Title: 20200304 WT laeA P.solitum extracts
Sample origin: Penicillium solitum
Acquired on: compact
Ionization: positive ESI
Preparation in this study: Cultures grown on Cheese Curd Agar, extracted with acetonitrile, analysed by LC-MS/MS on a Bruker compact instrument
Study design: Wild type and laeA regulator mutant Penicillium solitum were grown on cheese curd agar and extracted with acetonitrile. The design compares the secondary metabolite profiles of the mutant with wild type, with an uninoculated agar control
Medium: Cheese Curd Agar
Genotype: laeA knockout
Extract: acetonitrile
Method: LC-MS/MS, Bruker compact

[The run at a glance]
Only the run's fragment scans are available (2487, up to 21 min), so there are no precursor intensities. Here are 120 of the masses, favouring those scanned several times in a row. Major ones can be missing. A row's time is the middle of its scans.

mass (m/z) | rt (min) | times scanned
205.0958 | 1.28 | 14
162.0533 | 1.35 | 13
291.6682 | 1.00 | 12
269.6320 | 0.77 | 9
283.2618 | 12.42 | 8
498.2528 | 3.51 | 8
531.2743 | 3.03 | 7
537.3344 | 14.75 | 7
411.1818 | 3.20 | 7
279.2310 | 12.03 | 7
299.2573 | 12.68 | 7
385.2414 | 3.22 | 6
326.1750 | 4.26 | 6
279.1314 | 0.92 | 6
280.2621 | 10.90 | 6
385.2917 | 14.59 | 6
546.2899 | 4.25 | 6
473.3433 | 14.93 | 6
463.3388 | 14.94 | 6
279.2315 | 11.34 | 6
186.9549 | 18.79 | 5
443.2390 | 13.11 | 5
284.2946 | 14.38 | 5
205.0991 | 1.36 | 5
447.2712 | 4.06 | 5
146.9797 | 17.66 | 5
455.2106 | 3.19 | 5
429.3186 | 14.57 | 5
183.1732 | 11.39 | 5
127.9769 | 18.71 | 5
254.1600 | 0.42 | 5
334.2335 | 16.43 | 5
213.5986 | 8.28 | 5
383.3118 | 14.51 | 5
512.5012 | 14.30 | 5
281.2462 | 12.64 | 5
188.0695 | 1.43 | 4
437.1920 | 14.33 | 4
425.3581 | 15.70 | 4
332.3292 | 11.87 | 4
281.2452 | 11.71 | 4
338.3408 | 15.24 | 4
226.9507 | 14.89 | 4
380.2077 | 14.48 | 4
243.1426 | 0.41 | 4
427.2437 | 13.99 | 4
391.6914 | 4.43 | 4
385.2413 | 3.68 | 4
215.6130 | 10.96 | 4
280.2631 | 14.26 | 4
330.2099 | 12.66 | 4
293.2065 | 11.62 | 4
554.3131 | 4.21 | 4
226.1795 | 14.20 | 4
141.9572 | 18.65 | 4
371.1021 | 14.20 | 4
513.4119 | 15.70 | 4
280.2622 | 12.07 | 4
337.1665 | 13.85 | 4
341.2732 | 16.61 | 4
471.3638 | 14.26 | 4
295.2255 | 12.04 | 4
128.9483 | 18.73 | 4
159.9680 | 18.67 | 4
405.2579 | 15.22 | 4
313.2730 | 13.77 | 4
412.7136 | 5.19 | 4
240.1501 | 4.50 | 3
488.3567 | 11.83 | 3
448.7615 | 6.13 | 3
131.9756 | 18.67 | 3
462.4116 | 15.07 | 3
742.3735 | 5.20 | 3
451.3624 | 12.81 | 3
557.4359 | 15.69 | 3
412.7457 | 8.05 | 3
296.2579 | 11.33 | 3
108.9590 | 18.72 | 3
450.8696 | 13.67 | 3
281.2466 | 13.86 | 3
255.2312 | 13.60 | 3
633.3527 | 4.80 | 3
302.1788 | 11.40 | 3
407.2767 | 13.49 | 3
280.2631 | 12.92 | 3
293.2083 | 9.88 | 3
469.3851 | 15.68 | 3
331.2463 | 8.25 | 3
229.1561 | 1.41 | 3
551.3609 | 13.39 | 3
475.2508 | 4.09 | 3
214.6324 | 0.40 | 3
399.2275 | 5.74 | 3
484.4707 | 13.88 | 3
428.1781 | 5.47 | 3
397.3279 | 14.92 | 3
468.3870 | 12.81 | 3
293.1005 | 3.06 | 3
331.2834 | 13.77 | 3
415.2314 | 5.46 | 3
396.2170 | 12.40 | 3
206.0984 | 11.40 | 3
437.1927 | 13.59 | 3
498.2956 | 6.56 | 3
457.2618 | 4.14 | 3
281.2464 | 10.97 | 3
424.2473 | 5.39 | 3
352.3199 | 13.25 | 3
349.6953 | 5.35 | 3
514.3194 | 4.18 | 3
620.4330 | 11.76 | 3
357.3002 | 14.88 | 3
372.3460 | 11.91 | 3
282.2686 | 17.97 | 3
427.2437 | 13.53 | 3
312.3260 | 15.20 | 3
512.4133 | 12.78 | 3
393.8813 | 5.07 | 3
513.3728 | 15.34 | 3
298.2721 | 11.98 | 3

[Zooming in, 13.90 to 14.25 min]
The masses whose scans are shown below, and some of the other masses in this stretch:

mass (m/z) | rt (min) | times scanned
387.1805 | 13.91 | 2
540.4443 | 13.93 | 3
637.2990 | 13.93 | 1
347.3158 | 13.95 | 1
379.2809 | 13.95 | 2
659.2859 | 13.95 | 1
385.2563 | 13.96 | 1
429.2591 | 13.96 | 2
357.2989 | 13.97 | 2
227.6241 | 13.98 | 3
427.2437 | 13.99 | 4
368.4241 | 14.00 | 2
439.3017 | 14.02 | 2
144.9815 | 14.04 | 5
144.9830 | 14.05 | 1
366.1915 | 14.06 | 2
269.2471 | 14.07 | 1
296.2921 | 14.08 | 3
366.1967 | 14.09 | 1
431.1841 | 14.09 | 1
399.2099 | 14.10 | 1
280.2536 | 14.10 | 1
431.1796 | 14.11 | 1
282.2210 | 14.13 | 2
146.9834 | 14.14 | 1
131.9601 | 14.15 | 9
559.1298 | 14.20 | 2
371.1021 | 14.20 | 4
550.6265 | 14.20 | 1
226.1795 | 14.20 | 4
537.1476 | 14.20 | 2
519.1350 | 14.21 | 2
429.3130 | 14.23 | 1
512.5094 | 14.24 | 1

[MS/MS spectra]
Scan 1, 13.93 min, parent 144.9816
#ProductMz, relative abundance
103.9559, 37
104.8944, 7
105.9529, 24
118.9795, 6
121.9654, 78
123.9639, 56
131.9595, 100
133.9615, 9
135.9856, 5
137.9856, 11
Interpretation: Likely inorganic or metal-containing ion. Confidence 0.80.

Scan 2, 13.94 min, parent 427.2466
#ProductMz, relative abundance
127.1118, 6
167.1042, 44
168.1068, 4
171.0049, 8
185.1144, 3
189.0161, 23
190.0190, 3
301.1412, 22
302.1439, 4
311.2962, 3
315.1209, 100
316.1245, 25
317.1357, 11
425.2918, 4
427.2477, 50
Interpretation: C24H36NaO5+; most likely C24H36O5 as [M+Na]+. No structure assigned. Confidence 0.95. Likely class: Benzene and substituted derivatives.
Candidates for C24H36O5 [M+Na]+, with the chance of each: CCCCC(CC)COC(=O)c1ccccc1C(=O)OCC(CC)CCC(C)=O (in silico) (0.08); 2-O-octanoyl 1-O-octyl benzene-1,2-dicarboxylate, CCCCCCCCOC(=O)c1ccccc1C(=O)OC(=O)CCCCCCC (0.05); other (0.87)
Peak formulas, by exact mass: m/z 427.2477 precursor; m/z 315.1209 C16H20NaO5+; m/z 167.1042 C8H16NaO2+; m/z 127.1118 C8H15O+

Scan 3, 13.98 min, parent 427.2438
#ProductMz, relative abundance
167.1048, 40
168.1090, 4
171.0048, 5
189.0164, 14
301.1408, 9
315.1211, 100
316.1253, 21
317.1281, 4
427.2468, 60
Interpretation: C24H36NaO5+; most likely C24H36O5 as [M+Na]+. No structure assigned. Confidence 0.95.
Candidates for C24H36O5 [M+Na]+, with the chance of each: CCCCC(CC)COC(=O)c1ccccc1C(=O)OCC(CC)CCC(C)=O (in silico) (0.08); 2-O-octanoyl 1-O-octyl benzene-1,2-dicarboxylate, CCCCCCCCOC(=O)c1ccccc1C(=O)OC(=O)CCCCCCC (0.05); other (0.87)
Peak formulas, by exact mass: m/z 427.2468 precursor; m/z 315.1211 C16H20NaO5+

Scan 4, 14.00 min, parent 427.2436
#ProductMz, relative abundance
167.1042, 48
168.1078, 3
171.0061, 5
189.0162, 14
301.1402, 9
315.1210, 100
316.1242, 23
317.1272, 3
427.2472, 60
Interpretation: C24H36NaO5+; most likely C24H36O5 as [M+Na]+. No structure assigned. Confidence 0.95.
Candidates for C24H36O5 [M+Na]+, with the chance of each: CCCCC(CC)COC(=O)c1ccccc1C(=O)OCC(CC)CCC(C)=O (in silico) (0.08); 2-O-octanoyl 1-O-octyl benzene-1,2-dicarboxylate, CCCCCCCCOC(=O)c1ccccc1C(=O)OC(=O)CCCCCCC (0.05); other (0.87)
Peak formulas, by exact mass: m/z 427.2472 precursor; m/z 315.1210 C16H20NaO5+; m/z 167.1042 C8H16NaO2+

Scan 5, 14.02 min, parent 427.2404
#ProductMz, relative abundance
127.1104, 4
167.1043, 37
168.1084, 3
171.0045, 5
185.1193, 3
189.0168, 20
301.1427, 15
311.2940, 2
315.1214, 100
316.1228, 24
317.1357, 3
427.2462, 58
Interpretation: C24H36NaO5+; most likely C24H36O5 as [M+Na]+. No structure assigned. Confidence 0.95.
Candidates for C24H36O5 [M+Na]+, with the chance of each: CCCCC(CC)COC(=O)c1ccccc1C(=O)OCC(CC)CCC(C)=O (in silico) (0.08); 2-O-octanoyl 1-O-octyl benzene-1,2-dicarboxylate, CCCCCCCCOC(=O)c1ccccc1C(=O)OC(=O)CCCCCCC (0.05); other (0.87)
Peak formulas, by exact mass: m/z 427.2462 precursor; m/z 315.1214 C16H20NaO5+; m/z 167.1043 C8H16NaO2+; m/z 127.1104 C8H15O+

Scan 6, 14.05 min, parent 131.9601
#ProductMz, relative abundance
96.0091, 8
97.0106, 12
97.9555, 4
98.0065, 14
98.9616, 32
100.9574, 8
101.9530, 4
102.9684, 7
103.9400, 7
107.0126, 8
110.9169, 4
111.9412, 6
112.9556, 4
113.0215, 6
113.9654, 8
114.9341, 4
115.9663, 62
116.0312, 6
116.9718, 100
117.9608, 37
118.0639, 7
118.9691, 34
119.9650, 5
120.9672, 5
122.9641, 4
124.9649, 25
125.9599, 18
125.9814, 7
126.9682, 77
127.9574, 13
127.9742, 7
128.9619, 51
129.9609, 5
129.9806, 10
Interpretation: Likely inorganic or metal-containing ion. Confidence 0.80.

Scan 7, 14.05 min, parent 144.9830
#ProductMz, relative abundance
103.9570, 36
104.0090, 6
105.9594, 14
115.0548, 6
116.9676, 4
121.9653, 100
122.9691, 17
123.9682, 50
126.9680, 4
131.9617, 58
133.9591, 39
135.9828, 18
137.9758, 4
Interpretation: Likely inorganic or metal-containing ion. Confidence 0.80.

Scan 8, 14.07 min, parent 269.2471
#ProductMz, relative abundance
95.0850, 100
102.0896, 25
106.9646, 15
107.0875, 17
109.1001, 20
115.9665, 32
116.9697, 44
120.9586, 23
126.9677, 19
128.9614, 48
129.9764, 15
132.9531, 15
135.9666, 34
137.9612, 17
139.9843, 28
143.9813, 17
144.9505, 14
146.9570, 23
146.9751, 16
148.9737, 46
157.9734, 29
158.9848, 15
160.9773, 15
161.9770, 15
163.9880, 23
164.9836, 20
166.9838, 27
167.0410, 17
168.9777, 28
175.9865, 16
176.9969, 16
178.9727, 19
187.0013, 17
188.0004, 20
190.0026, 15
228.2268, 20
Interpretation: Ion formula probably C17H33O2+. Some main peaks are unassigned, so the spectrum may be mixed.

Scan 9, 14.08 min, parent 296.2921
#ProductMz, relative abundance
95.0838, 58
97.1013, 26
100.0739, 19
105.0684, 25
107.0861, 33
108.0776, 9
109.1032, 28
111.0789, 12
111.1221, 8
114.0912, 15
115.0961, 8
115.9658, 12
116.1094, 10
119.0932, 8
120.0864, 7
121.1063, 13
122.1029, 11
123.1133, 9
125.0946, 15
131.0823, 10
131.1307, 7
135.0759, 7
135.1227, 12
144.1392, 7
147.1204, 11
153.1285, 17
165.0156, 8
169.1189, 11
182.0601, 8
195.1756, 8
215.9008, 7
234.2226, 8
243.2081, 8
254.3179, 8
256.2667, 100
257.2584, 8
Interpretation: Ion formula probably C19H38NO+. This scan alone may not settle the call. Confidence 0.73.
Peak formulas, by exact mass: m/z 234.2226 C16H28N+; m/z 195.1756 C13H23O+; m/z 153.1285 C10H17O+; m/z 144.1392 C8H18NO+; m/z 125.0946 C8H13O+; m/z 114.0912 C6H12NO+; m/z 111.0789 C7H11O+; m/z 107.0861 C8H11+; m/z 105.0684 C8H9+; m/z 100.0739 C5H10NO+; m/z 97.1013 C7H13+; m/z 95.0838 C7H11+

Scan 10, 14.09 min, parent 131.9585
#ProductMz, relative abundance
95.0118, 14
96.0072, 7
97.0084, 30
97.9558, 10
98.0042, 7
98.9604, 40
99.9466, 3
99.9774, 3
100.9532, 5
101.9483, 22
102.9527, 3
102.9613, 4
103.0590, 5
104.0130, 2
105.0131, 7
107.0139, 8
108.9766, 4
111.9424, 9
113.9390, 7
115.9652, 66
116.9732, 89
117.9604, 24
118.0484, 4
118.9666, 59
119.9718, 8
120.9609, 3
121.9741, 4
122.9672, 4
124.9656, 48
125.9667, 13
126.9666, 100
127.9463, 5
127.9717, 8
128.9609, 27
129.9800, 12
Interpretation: Likely inorganic or metal-containing ion. Confidence 0.80.

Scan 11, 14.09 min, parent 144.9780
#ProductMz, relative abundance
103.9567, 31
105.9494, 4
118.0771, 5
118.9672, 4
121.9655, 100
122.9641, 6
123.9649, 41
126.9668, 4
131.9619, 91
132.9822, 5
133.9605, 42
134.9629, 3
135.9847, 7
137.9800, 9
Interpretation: Likely inorganic or metal-containing ion. Confidence 0.80.

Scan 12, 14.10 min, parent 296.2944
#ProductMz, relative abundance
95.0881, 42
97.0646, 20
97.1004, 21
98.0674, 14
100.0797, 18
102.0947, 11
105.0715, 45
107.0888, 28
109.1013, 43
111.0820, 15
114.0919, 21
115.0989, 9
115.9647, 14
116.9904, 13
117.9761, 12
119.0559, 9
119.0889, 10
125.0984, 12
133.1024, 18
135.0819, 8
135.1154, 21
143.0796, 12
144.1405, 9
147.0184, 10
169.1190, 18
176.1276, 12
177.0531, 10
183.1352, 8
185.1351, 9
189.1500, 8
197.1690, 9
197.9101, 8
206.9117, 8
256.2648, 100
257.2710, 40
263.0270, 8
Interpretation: Ion formula probably C19H38NO+. Confidence 0.59.
Peak formulas, by exact mass: m/z 256.2648 C16H34NO+ loss of C3H4; m/z 135.1154 C10H15+; m/z 133.1024 C10H13+; m/z 114.0919 C6H12NO+; m/z 111.0820 C7H11O+; m/z 109.1013 C8H13+; m/z 105.0715 C8H9+; m/z 97.1004 C7H13+; m/z 97.0646 C6H9O+

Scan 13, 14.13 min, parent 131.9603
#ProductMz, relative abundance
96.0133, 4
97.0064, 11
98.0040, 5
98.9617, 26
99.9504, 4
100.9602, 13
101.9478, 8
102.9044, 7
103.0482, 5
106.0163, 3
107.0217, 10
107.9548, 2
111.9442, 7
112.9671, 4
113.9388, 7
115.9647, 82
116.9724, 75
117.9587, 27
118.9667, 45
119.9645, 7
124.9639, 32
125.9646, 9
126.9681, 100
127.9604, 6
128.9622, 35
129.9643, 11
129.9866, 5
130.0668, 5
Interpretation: Likely inorganic or metal-containing ion. Confidence 0.80.

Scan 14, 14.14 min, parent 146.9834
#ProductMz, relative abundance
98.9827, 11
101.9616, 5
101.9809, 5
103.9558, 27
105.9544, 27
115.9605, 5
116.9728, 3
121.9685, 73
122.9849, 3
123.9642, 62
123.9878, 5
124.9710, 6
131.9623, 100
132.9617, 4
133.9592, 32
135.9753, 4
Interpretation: Likely inorganic or metal-containing ion. Confidence 0.80.

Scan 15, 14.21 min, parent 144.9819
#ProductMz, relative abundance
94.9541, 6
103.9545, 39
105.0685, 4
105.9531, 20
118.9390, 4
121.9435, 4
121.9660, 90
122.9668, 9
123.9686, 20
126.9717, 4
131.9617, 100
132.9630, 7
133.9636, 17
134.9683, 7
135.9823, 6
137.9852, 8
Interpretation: Reads as iron adduct ion (FeC3H7NO2+). Confidence 0.95.

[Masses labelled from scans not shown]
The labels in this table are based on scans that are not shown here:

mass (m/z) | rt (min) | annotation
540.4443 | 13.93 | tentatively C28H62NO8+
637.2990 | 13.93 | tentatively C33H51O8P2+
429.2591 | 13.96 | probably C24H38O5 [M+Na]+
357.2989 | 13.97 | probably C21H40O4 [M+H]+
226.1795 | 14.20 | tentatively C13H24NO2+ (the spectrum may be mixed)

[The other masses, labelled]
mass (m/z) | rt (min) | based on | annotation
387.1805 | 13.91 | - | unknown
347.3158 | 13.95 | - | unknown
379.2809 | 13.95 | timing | probably [M+Na]+ of the molecule that gives 357.2989 (C21H40O4)
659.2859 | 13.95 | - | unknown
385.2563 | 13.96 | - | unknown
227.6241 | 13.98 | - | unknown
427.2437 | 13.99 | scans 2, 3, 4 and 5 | probably C24H36O5 [M+Na]+
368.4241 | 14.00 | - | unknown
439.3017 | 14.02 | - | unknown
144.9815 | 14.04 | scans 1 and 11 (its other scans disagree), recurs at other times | probably an inorganic or metal-containing ion (perhaps background, or a peak's tail)
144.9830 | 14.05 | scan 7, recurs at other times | probably an inorganic or metal-containing ion (perhaps background, or a peak's tail)
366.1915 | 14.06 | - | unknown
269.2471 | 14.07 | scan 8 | tentatively C17H33O2+ (the spectrum may be mixed)
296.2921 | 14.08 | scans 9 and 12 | tentatively C19H38NO+
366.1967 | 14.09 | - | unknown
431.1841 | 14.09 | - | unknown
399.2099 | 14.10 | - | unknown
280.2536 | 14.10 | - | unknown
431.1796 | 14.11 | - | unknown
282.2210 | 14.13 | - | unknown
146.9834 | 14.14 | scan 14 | probably an inorganic or metal-containing ion
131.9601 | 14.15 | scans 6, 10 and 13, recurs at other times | probably an inorganic or metal-containing ion (perhaps background, or a peak's tail)
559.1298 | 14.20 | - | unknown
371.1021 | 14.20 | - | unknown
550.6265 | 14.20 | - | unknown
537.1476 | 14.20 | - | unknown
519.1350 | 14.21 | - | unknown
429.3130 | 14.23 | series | probably a PEG-type polymer or detergent, in a series with steps of C2H4O
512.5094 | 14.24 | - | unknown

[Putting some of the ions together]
- At 13.97 min, 2 masses probably come from one molecule, C21H40O4: 357.2989 [M+H]+ and 379.2809 [M+Na]+.